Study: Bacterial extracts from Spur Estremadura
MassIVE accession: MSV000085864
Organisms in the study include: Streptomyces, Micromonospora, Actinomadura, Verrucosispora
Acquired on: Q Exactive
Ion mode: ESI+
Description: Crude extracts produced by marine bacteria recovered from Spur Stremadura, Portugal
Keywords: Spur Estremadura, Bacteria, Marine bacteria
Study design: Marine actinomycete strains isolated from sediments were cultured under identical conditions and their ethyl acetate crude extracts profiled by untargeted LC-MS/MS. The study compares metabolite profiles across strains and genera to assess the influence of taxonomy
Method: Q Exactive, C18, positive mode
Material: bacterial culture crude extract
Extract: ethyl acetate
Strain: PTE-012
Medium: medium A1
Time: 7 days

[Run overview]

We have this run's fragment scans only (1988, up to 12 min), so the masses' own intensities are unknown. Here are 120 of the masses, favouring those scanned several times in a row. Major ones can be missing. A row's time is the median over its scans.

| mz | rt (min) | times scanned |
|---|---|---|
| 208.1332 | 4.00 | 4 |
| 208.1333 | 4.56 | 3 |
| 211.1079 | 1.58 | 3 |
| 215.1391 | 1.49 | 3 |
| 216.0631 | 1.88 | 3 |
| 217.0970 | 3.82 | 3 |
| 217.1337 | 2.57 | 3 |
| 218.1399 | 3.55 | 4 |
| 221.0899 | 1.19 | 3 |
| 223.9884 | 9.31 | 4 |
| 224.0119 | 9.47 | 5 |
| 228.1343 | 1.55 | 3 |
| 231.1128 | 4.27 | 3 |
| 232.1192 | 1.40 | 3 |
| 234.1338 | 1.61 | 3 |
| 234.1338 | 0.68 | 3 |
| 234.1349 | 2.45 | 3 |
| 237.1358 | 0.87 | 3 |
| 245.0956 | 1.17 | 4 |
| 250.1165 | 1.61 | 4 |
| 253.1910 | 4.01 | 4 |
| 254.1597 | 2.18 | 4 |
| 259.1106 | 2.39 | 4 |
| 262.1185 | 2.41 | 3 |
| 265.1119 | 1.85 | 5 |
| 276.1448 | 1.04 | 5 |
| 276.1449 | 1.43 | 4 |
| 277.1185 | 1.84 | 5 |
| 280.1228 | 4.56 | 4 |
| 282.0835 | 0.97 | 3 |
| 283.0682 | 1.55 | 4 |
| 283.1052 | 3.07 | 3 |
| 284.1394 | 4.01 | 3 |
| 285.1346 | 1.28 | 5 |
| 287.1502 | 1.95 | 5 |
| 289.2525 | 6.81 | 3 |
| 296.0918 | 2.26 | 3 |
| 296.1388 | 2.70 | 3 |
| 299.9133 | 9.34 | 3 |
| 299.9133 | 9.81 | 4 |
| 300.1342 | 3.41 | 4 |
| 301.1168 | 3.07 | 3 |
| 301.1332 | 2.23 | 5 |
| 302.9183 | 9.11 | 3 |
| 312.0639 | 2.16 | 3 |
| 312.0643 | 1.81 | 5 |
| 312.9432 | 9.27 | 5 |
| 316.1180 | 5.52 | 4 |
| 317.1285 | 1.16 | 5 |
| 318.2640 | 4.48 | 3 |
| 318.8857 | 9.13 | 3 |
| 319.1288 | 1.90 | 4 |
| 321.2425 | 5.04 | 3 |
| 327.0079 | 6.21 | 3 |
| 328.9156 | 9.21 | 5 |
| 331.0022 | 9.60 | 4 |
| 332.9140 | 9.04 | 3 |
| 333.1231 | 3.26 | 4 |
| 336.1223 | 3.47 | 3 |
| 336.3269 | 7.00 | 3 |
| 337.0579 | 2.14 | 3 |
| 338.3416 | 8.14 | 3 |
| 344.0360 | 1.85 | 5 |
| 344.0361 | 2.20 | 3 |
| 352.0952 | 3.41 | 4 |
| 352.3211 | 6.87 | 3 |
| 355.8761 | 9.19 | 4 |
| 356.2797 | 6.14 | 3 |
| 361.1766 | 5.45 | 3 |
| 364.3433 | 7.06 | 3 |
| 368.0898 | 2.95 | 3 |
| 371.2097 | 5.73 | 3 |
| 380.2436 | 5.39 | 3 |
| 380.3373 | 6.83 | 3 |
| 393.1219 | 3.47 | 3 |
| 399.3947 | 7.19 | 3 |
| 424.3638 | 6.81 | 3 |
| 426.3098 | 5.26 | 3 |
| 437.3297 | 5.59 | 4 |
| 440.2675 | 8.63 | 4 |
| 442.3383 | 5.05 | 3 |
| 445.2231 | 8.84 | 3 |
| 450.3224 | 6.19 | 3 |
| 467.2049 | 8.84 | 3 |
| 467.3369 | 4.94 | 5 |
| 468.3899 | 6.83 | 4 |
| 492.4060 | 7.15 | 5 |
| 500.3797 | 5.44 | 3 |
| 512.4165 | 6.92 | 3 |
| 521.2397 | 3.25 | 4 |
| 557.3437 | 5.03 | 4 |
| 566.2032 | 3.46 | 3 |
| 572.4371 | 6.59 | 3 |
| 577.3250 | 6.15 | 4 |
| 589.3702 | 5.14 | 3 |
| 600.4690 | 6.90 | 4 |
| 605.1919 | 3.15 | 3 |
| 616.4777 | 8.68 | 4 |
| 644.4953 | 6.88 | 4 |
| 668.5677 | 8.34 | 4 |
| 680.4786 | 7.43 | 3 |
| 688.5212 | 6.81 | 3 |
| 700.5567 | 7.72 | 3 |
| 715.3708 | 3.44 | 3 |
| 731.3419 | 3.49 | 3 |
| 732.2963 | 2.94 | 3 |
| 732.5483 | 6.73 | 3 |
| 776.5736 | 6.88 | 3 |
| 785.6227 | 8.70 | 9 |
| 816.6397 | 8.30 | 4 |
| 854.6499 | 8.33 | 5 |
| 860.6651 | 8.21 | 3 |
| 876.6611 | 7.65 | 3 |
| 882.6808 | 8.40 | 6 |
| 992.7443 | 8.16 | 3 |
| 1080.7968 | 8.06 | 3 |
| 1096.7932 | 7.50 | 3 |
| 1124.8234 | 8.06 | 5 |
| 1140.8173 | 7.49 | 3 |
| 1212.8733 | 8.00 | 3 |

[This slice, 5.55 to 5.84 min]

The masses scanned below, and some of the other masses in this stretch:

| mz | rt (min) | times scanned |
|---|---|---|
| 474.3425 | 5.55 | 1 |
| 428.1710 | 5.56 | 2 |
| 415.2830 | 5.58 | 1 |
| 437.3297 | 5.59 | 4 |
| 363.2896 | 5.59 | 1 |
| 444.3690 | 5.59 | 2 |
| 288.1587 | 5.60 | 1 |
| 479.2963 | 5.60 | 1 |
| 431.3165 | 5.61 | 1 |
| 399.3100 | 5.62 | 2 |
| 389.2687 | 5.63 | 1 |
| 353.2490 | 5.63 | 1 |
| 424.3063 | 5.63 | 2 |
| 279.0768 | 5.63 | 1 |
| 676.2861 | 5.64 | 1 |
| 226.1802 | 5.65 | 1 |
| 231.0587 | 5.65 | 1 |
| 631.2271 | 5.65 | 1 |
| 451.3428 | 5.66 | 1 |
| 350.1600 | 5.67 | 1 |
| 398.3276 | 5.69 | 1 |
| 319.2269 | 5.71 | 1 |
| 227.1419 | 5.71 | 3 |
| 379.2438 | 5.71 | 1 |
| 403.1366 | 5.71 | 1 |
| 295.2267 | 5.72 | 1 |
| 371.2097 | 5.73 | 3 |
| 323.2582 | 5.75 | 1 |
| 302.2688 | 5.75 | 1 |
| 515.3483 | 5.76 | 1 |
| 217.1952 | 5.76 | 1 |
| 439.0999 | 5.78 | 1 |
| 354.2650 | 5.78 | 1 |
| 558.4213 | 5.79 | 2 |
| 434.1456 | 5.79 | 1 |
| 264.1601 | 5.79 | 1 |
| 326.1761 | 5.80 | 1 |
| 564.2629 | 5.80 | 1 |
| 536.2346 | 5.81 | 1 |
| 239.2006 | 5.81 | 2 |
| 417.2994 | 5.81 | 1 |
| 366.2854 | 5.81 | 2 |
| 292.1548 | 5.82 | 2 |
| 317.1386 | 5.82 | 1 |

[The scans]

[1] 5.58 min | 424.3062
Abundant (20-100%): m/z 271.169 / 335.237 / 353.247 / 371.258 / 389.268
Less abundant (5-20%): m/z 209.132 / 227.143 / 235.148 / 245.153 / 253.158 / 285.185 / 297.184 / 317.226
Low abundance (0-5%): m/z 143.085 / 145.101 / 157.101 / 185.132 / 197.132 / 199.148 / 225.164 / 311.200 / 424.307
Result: Tentatively 7-Ketodeoxycholic acid, CC(CCC(=O)O)C1CCC2C3C(=O)CC4CC(O)CCC4(C)C3CC(O)C12C (C24H38O5, [M+NH4]+). (p = 0.66). Class: Steroids and steroid derivatives.
Chance of each structure for C24H38O5 [M+NH4]+: 7-Ketodeoxycholic acid, CC(CCC(=O)O)C1CCC2C3C(=O)CC4CC(O)CCC4(C)C3CC(O)C12C: 66%; something else: 34%
Fragment ions: 145.101 C11H13+; 199.148 C15H19+; 209.132 C16H17+; 225.164 C17H21+; 227.143 C16H19O+; 311.200 C21H27O2+; 335.237 C24H31O+; 353.247 C24H33O2+; 371.258 C24H35O3+ loss of 2 H2O + NH3; 389.268 C24H37O4+ loss of H2O + NH3; 424.307 C24H42NO5+ (precursor)

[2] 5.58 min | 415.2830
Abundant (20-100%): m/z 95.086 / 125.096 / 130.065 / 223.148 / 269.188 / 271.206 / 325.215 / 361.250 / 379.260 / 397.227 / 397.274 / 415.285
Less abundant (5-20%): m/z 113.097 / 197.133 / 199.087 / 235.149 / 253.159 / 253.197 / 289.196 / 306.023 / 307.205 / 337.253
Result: Best ion formula, uncertain: C26H39O4+. (p = 0.59).
Fragment ions: 95.086 C7H11+; 113.097 C7H13O+; 125.096 C8H13O+; 197.133 C15H17+; 223.148 C17H19+; 253.159 C18H21O+; 253.197 C19H25+; 271.206 C19H27O+; 325.215 C22H29O2+ loss of C4H10O2; 337.253 C24H33O+ loss of C2H6O3; 397.274 C26H37O3+ loss of H2O; 415.285 C26H39O4+ (precursor)

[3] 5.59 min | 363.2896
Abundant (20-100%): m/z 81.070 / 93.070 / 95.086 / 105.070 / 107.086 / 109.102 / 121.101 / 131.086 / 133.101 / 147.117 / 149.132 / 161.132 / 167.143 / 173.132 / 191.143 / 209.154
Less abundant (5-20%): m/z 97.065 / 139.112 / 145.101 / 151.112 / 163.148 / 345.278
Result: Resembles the [M+H]+ spectrum of FA 20:3 (m/z 307.2632); the precursor differs by +C3H4O. (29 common, 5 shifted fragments) Ion C23H39O3+, neutral C23H38O3. The scaffold is a hypothesis.
Fragment ions: 81.070 C6H9+; 93.070 C7H9+; 95.086 C7H11+; 97.065 C6H9O+; 105.070 C8H9+; 107.086 C8H11+; 109.102 C8H13+; 121.101 C9H13+; 131.086 C10H11+; 133.101 C10H13+; 139.112 C9H15O+; 145.101 C11H13+; 147.117 C11H15+; 149.132 C11H17+; 151.112 C10H15O+; 161.132 C12H17+; 163.148 C12H19+; 167.143 C11H19O+; 173.132 C13H17+; 191.143 C13H19O+; 209.154 C13H21O2+; 345.278 C23H37O2+ loss of H2O

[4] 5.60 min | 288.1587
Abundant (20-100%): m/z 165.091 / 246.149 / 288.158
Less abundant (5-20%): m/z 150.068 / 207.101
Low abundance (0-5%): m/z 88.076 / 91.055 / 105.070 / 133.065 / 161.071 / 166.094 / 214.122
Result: C17H22NO3+; most likely C17H21NO3 as [M+H]+. No structure assigned. (p = 0.71).
Fragment ions: 165.091 C10H13O2+; 207.101 C12H15O3+ loss of C5H7N; 246.149 C15H20NO2+ loss of C2H2O; 288.158 C17H22NO3+ (precursor)

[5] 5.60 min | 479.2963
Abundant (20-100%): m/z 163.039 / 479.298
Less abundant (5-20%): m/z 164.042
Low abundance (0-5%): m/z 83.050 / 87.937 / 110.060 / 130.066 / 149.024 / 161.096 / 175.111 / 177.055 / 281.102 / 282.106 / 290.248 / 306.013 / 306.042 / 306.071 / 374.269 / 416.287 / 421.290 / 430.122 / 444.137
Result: C25H44NaO7+; most likely C25H44O7 as [M+Na]+. No structure assigned. This ion alone may not settle the call. (p = 0.85).
Fragment ions: 83.050 C5H7O+; 149.024 C8H5O3+; 163.039 C9H7O3+; 177.055 C10H9O3+; 479.298 C25H44NaO7+ (precursor)

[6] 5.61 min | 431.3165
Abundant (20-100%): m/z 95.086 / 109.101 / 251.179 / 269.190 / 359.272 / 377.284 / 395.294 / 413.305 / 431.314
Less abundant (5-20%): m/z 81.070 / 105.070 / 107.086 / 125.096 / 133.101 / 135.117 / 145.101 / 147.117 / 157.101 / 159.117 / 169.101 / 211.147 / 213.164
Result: Level 3: related to the [M+H]+ ion of a known compound, CC(CCC(=O)O)C1CCC2C3C(=O)CC4CC(=O)CCC4(C)C3CCC12C, with +C3H6 (+42.0470 Da). (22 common, 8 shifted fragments) That gives C27H42O4 ([M+H]+). The scaffold is a hypothesis.
Fragment ions: 81.070 C6H9+; 95.086 C7H11+; 105.070 C8H9+; 107.086 C8H11+; 109.101 C8H13+; 133.101 C10H13+; 135.117 C10H15+; 145.101 C11H13+; 147.117 C11H15+; 157.101 C12H13+; 159.117 C12H15+; 169.101 C13H13+; 211.147 C16H19+; 213.164 C16H21+; 269.190 C19H25O+; 377.284 C27H37O+ loss of 3 H2O; 431.314 C27H43O4+ (precursor)

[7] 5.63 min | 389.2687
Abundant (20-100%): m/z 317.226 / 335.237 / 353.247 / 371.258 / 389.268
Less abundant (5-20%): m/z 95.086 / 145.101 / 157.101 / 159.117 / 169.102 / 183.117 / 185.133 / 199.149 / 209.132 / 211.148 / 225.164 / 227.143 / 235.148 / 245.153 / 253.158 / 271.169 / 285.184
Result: Appears at about the same time as scan 1, and the two masses fit one molecule, C24H38O5, as [M+NH4]+ there and [M+H-H2O]+ here. So this ion is probably C24H37O4+.
Fragment ions: 95.086 C7H11+; 145.101 C11H13+; 157.101 C12H13+; 159.117 C12H15+; 169.102 C13H13+; 183.117 C14H15+; 185.133 C14H17+; 199.149 C15H19+; 209.132 C16H17+; 211.148 C16H19+; 225.164 C17H21+; 227.143 C16H19O+; 245.153 C16H21O2+; 271.169 C18H23O2+; 285.184 C19H25O2+; 317.226 C24H29+; 335.237 C24H31O+ loss of 3 H2O; 353.247 C24H33O2+ loss of 2 H2O; 371.258 C24H35O3+ loss of H2O; 389.268 C24H37O4+ (precursor)

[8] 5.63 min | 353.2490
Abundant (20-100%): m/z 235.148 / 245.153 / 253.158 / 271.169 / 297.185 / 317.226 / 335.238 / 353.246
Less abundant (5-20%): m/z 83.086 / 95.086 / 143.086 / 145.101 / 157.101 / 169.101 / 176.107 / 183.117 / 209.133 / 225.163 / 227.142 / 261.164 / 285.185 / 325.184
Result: The ion is C24H33O2+. (p = 0.99). Class: Steroids and steroid derivatives.
Fragment ions: 83.086 C6H11+; 95.086 C7H11+; 143.086 C11H11+; 145.101 C11H13+; 157.101 C12H13+; 169.101 C13H13+; 183.117 C14H15+; 209.133 C16H17+; 225.163 C17H21+; 227.142 C16H19O+; 235.148 C18H19+; 245.153 C16H21O2+; 253.158 C18H21O+; 271.169 C18H23O2+ loss of C6H10; 285.185 C19H25O2+ loss of C5H8; 297.185 C20H25O2+ loss of C4H8; 317.226 C24H29+ loss of 2 H2O; 335.238 C24H31O+ loss of H2O; 353.246 C24H33O2+ (precursor)

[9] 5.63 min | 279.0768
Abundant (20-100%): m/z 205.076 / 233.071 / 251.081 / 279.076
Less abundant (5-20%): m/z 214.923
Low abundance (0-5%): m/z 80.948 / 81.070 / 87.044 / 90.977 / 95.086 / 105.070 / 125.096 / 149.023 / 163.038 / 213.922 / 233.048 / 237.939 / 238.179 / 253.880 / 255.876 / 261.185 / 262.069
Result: C16H11N2O3+; most likely C16H10N2O3 as [M+H]+. No structure assigned. (p = 0.96).
Chance of each structure for C16H10N2O3 [M+H]+: 1-(furan-3-yl)-9H-pyrido[3,4-b]indole-3-carboxylic acid, O=C(O)c1cc2c([nH]c3ccccc32)c(-c2ccoc2)n1: 24%; Dehydroxymethylflazine, O=C(O)c1cc2c([nH]c3ccccc32)c(-c2ccco2)n1: 23%; O=C(O)C(=O)c1c[nH]c2c1ccc1c3ccccc3[nH]c12: 4%; 11-oxo-5,10-dihydroindolo[3,2-b]quinoline-9-carboxylic acid, O=C(O)c1cccc2c1[nH]c1c(=O)c3ccccc3[nH]c12: 3%; something else: 46%
Fragment ions: 163.038 C9H7O3+; 205.076 C14H9N2+ loss of C2H2O3; 233.071 C15H9N2O+ loss of CH2O2; 251.081 C15H11N2O2+ loss of CO; 279.076 C16H11N2O3+ (precursor)

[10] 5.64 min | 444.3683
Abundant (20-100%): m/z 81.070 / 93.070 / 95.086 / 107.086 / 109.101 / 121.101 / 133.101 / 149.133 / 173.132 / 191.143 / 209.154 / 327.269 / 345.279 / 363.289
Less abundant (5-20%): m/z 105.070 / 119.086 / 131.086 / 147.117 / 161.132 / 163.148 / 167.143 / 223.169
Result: Tentative formulas, best first: C25H50NO5+, score 0.89. If C25H50NO5+: assigned ions: 363.289 C23H39O3+, 345.279 C23H37O2+, 327.269 C23H35O+, 223.169 C14H23O2+, 209.154 C13H21O2+, 191.143 C13H19O+, 173.132 C13H17+, 167.143 C11H19O+, 163.148 C12H19+, 161.132 C12H17+, 149.133 C11H17+, 147.117 C11H15+, 133.101 C10H13+, 131.086 C10H11+, 121.101 C9H13+, 119.086 C9H11+, 109.101 C8H13+, 107.086 C8H11+, 105.070 C8H9+, 95.086 C7H11+, 93.070 C7H9+, 81.070 C6H9+.

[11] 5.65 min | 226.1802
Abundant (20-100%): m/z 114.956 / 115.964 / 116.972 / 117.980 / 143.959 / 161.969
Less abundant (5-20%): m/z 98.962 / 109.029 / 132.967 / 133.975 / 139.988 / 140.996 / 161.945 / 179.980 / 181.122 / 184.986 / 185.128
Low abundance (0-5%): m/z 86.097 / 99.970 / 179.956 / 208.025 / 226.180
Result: Best ion formula, uncertain: C13H24NO2+. The call may need more than this one scan. Some main peaks are unassigned, so the spectrum may be mixed.

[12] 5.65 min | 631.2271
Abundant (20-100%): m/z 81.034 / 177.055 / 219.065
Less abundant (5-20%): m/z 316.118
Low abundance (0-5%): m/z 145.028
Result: C34H35N2O10+; most likely C17H17NO5 as [2M+H]+. No structure assigned. This ion alone may not settle the call. (p = 0.78).
Fragment ions: 81.034 C5H5O+; 177.055 C10H9O3+; 219.065 C12H11O4+; 316.118 C17H18NO5+

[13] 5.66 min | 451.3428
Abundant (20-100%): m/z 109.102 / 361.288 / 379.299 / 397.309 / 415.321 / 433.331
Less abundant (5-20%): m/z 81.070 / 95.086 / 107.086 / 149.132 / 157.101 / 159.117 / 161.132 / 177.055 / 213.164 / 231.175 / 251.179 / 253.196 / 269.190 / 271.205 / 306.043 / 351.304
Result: The ion is C27H47O5+. (p = 1.00). Class: Steroids and steroid derivatives.
Fragment ions: 81.070 C6H9+; 95.086 C7H11+; 107.086 C8H11+; 109.102 C8H13+; 149.132 C11H17+; 157.101 C12H13+; 159.117 C12H15+; 161.132 C12H17+; 177.055 C10H9O3+; 213.164 C16H21+; 231.175 C16H23O+; 351.304 C26H39+; 361.288 C27H37+; 379.299 C27H39O+; 397.309 C27H41O2+ loss of 3 H2O; 415.321 C27H43O3+ loss of 2 H2O; 433.331 C27H45O4+ loss of H2O

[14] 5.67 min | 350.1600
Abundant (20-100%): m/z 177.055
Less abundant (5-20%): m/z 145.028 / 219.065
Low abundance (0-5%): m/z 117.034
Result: The ion is C18H24NO6+. (p = 0.93).
Fragment ions: 145.028 C9H5O2+; 177.055 C10H9O3+; 219.065 C12H11O4+

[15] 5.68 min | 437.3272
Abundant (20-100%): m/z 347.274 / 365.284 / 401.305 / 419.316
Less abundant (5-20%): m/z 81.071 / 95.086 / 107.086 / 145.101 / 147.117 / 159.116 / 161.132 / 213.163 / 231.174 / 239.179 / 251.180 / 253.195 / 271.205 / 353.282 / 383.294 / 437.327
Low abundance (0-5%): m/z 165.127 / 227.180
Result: Mass differences fit H2O to 419.316, 2 H2O to 401.305, 3 H2O to 383.294. Tentative formulas, best first: C26H45O5+, score 0.68; C27H41N4O+, score 0.32. If C26H45O5+: fragments: 419.316 C26H43O4+, 401.305 C26H41O3+, 383.294 C26H39O2+, 365.284 C26H37O+, 353.282 C25H37O+, 347.274 C26H35+, 239.179 C18H23+, 231.174 C16H23O+, 227.180 C17H23+, 213.163 C16H21+, 165.127 C11H17O+, 161.132 C12H17+, 159.116 C12H15+, 147.117 C11H15+, 145.101 C11H13+, 107.086 C8H11+, 95.086 C7H11+, 81.071 C6H9+. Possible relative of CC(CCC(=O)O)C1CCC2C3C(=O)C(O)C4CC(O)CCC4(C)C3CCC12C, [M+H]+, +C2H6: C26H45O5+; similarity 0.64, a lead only.

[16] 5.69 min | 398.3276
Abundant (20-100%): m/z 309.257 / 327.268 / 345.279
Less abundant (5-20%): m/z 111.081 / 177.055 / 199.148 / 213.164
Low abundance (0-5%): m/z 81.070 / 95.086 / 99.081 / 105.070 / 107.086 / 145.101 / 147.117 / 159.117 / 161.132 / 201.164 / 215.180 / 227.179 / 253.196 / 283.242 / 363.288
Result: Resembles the [M+NH4]+ spectrum of trihydroxycholestanoic acid (CC(CCCC(C)C1CCC2C3C(O)CC4CC(O)CCC4(C)C3CC(O)C12C)C(=O)O, m/z 468.3684); the precursor differs by -C4H6O. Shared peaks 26, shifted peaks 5. Formula C23H40O4, [M+NH4]+. The scaffold is a hypothesis.
Fragment ions: 81.070 C6H9+; 95.086 C7H11+; 105.070 C8H9+; 107.086 C8H11+; 145.101 C11H13+; 147.117 C11H15+; 159.117 C12H15+; 161.132 C12H17+; 199.148 C15H19+; 201.164 C15H21+; 213.164 C16H21+; 215.180 C16H23+; 309.257 C23H33+; 327.268 C23H35O+; 345.279 C23H37O2+ loss of 2 H2O + NH3; 363.288 C23H39O3+ loss of H2O + NH3

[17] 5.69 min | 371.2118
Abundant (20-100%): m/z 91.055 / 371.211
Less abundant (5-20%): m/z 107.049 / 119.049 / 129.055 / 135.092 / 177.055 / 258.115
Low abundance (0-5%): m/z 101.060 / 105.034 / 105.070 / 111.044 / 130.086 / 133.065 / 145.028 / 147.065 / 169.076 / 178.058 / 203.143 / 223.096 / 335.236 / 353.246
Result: Small ions: 135.092 C8H11N2+, 129.055 C6H9O3+, 111.044 C6H7O2+, 107.049 C7H7O+, 105.070 C8H9+, 91.055 C7H7+.

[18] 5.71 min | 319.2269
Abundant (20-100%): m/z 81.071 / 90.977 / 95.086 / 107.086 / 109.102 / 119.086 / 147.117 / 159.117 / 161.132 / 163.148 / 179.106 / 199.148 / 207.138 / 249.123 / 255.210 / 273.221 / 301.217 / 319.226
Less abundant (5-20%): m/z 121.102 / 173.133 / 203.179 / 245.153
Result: The ion is C20H31O3+. (p = 1.00).
Fragment ions: 81.071 C6H9+; 95.086 C7H11+; 107.086 C8H11+; 109.102 C8H13+; 119.086 C9H11+; 121.102 C9H13+; 147.117 C11H15+; 159.117 C12H15+; 161.132 C12H17+; 163.148 C12H19+; 173.133 C13H17+; 179.106 C11H15O2+; 199.148 C15H19+; 203.179 C15H23+; 207.138 C13H19O2+; 245.153 C16H21O2+ loss of C4H10O; 255.210 C19H27+ loss of CH2O2 + H2O; 273.221 C19H29O+ loss of CH2O2; 301.217 C20H29O2+ loss of H2O; 319.226 C20H31O3+ (precursor)

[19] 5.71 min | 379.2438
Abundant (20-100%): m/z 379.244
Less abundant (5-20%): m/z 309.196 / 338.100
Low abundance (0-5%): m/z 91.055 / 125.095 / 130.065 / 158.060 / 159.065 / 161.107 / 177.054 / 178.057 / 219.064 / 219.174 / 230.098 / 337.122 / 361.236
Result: Best ion formula, uncertain: C20H36NaO5+. This ion alone may not settle the call.

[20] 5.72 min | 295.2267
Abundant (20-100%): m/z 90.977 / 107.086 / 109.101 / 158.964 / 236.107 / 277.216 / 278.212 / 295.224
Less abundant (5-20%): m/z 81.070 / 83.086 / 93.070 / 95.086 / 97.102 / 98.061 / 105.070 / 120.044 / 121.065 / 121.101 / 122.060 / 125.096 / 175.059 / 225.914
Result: The ion is C18H31O3+.

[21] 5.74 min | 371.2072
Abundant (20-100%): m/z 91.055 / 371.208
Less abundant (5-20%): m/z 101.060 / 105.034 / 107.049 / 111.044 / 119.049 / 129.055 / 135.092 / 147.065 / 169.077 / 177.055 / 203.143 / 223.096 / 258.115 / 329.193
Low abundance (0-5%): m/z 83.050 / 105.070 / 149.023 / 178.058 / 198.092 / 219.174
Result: Small ions: 135.092 C8H11N2+, 107.049 C7H7O+, 105.070 C8H9+, 101.060 C5H9O2+, 91.055 C7H7+. Tentative formulas, best first: C20H27N4O3+, score 0.24.

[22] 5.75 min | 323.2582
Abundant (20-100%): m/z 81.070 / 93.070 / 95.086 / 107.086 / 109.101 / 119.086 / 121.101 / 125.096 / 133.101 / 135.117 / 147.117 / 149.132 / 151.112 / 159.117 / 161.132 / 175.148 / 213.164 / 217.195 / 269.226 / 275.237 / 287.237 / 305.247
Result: The ion is C20H35O3+. (p = 1.00).
Fragment ions: 81.070 C6H9+; 93.070 C7H9+; 95.086 C7H11+; 107.086 C8H11+; 109.101 C8H13+; 119.086 C9H11+; 121.101 C9H13+; 125.096 C8H13O+; 133.101 C10H13+; 135.117 C10H15+; 147.117 C11H15+; 149.132 C11H17+; 151.112 C10H15O+; 159.117 C12H15+; 161.132 C12H17+; 175.148 C13H19+; 217.195 C16H25+; 269.226 C20H29+ loss of 3 H2O; 275.237 C19H31O+ loss of CH4O2; 287.237 C20H31O+ loss of 2 H2O; 305.247 C20H33O2+ loss of H2O

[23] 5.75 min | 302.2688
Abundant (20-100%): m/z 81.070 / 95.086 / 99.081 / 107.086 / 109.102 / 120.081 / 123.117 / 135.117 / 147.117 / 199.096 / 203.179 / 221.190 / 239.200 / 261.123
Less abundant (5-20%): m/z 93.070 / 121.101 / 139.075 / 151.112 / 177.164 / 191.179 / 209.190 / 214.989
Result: The ion is C17H36NO3+. (p = 0.92).
Fragment ions: 81.070 C6H9+; 93.070 C7H9+; 95.086 C7H11+; 99.081 C6H11O+; 107.086 C8H11+; 109.102 C8H13+; 121.101 C9H13+; 123.117 C9H15+; 135.117 C10H15+; 139.075 C8H11O2+; 147.117 C11H15+; 151.112 C10H15O+; 191.179 C14H23+; 203.179 C15H23+; 209.190 C14H25O+; 221.190 C15H25O+; 239.200 C15H27O2+

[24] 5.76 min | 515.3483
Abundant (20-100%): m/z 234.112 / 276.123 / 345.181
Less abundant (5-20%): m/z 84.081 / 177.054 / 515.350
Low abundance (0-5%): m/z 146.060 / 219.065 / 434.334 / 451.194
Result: Small ions: 84.081 C5H10N+. Tentative formulas, best first: C30H47N2O5+, score 0.49.

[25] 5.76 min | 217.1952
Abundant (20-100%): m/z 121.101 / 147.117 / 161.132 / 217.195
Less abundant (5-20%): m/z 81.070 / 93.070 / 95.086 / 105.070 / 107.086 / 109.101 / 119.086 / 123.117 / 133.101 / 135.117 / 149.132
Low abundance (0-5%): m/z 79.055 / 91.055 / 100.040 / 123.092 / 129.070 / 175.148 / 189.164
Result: The ion is C16H25+. (p = 1.00).
Fragment ions: 79.055 C6H7+; 81.070 C6H9+; 91.055 C7H7+; 93.070 C7H9+; 95.086 C7H11+; 105.070 C8H9+; 107.086 C8H11+; 109.101 C8H13+; 119.086 C9H11+ loss of C7H14; 121.101 C9H13+ loss of C7H12; 123.117 C9H15+ loss of C7H10; 133.101 C10H13+ loss of C6H12; 135.117 C10H15+ loss of C6H10; 147.117 C11H15+ loss of C5H10; 149.132 C11H17+ loss of C5H8; 161.132 C12H17+ loss of C4H8; 175.148 C13H19+ loss of C3H6; 189.164 C14H21+ loss of C2H4; 217.195 C16H25+ (precursor)

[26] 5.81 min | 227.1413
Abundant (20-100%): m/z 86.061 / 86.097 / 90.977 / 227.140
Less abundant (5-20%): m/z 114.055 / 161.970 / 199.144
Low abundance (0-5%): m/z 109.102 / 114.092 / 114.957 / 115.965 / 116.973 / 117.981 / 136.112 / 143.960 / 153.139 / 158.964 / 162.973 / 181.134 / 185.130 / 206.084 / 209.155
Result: Small ions: 153.139 C9H17N2+, 114.092 C6H12NO+, 114.055 C5H8NO2+, 109.102 C8H13+, 86.097 C5H12N+, 86.061 C4H8NO+.

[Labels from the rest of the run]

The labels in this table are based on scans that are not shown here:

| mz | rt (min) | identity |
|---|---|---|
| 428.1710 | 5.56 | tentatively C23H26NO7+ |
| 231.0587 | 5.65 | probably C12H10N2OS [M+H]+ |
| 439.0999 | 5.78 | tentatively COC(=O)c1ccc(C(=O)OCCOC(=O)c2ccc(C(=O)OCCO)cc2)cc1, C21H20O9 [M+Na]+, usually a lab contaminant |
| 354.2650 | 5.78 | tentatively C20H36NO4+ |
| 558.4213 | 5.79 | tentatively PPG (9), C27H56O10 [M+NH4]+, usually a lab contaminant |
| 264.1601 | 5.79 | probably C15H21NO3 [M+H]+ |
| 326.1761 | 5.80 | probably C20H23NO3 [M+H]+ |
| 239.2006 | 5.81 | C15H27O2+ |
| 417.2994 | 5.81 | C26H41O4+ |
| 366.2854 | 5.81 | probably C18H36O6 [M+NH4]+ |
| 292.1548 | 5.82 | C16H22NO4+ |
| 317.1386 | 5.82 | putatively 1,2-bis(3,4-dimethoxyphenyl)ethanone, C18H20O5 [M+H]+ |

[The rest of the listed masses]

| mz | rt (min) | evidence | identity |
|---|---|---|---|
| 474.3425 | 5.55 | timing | probably [M+NH4]+ of the molecule that gives 479.2963 (C25H44O7) |
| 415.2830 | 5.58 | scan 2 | tentatively C26H39O4+ |
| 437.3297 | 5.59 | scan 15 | unknown |
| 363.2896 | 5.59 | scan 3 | probably C23H38O3 [M+H]+ |
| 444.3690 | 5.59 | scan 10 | unknown |
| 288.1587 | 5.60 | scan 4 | probably C17H21NO3 [M+H]+ |
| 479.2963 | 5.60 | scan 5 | probably C25H44O7 [M+Na]+ |
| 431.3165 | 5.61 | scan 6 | probably C27H42O4 [M+H]+ |
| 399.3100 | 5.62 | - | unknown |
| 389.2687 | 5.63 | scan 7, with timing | probably [M+H-H2O]+ of the molecule that gives 424.3063 (tentatively 7-Ketodeoxycholic acid) |
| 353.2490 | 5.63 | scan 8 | C24H33O2+ |
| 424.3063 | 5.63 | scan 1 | tentatively 7-Ketodeoxycholic acid, C24H38O5 [M+NH4]+ |
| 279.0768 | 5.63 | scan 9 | probably C16H10N2O3 [M+H]+ |
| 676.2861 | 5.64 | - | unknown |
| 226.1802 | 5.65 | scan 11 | tentatively C13H24NO2+ (the spectrum may be mixed) |
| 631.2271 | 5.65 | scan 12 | probably C17H17NO5 [2M+H]+ |
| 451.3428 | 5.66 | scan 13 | C27H47O5+ |
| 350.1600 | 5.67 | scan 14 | C18H24NO6+ |
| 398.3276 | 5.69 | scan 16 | probably C23H40O4 [M+NH4]+ |
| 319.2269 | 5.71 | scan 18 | C20H31O3+ |
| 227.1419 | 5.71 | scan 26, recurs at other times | unknown (perhaps background, or a peak's tail) |
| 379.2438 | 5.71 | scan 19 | tentatively C20H36NaO5+ |
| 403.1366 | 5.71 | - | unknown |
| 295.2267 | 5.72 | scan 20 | probably C18H31O3+ |
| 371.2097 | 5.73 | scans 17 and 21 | unknown |
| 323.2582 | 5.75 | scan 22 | C20H35O3+ |
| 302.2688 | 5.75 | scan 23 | C17H36NO3+ |
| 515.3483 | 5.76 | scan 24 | unknown |
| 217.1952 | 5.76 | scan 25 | C16H25+ |
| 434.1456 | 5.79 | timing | probably [M+NH4]+ of the molecule that gives 439.0999 (C21H20O9), usually a lab contaminant |
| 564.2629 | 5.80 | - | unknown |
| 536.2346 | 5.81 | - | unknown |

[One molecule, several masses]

- At 5.60 min, 2 masses probably come from one molecule, C25H44O7: 479.2963 [M+Na]+ and 474.3425 [M+NH4]+.
- At 5.63 min, 2 masses probably come from one molecule, tentatively 7-Ketodeoxycholic acid (C24H38O5): 424.3063 [M+NH4]+ and 389.2687 [M+H-H2O]+.
- At 5.78 min, 2 masses probably come from one molecule, tentatively COC(=O)c1ccc(C(=O)OCCOC(=O)c2ccc(C(=O)OCCO)cc2)cc1 (C21H20O9), usually a lab contaminant: 439.0999 [M+Na]+ and 434.1456 [M+NH4]+.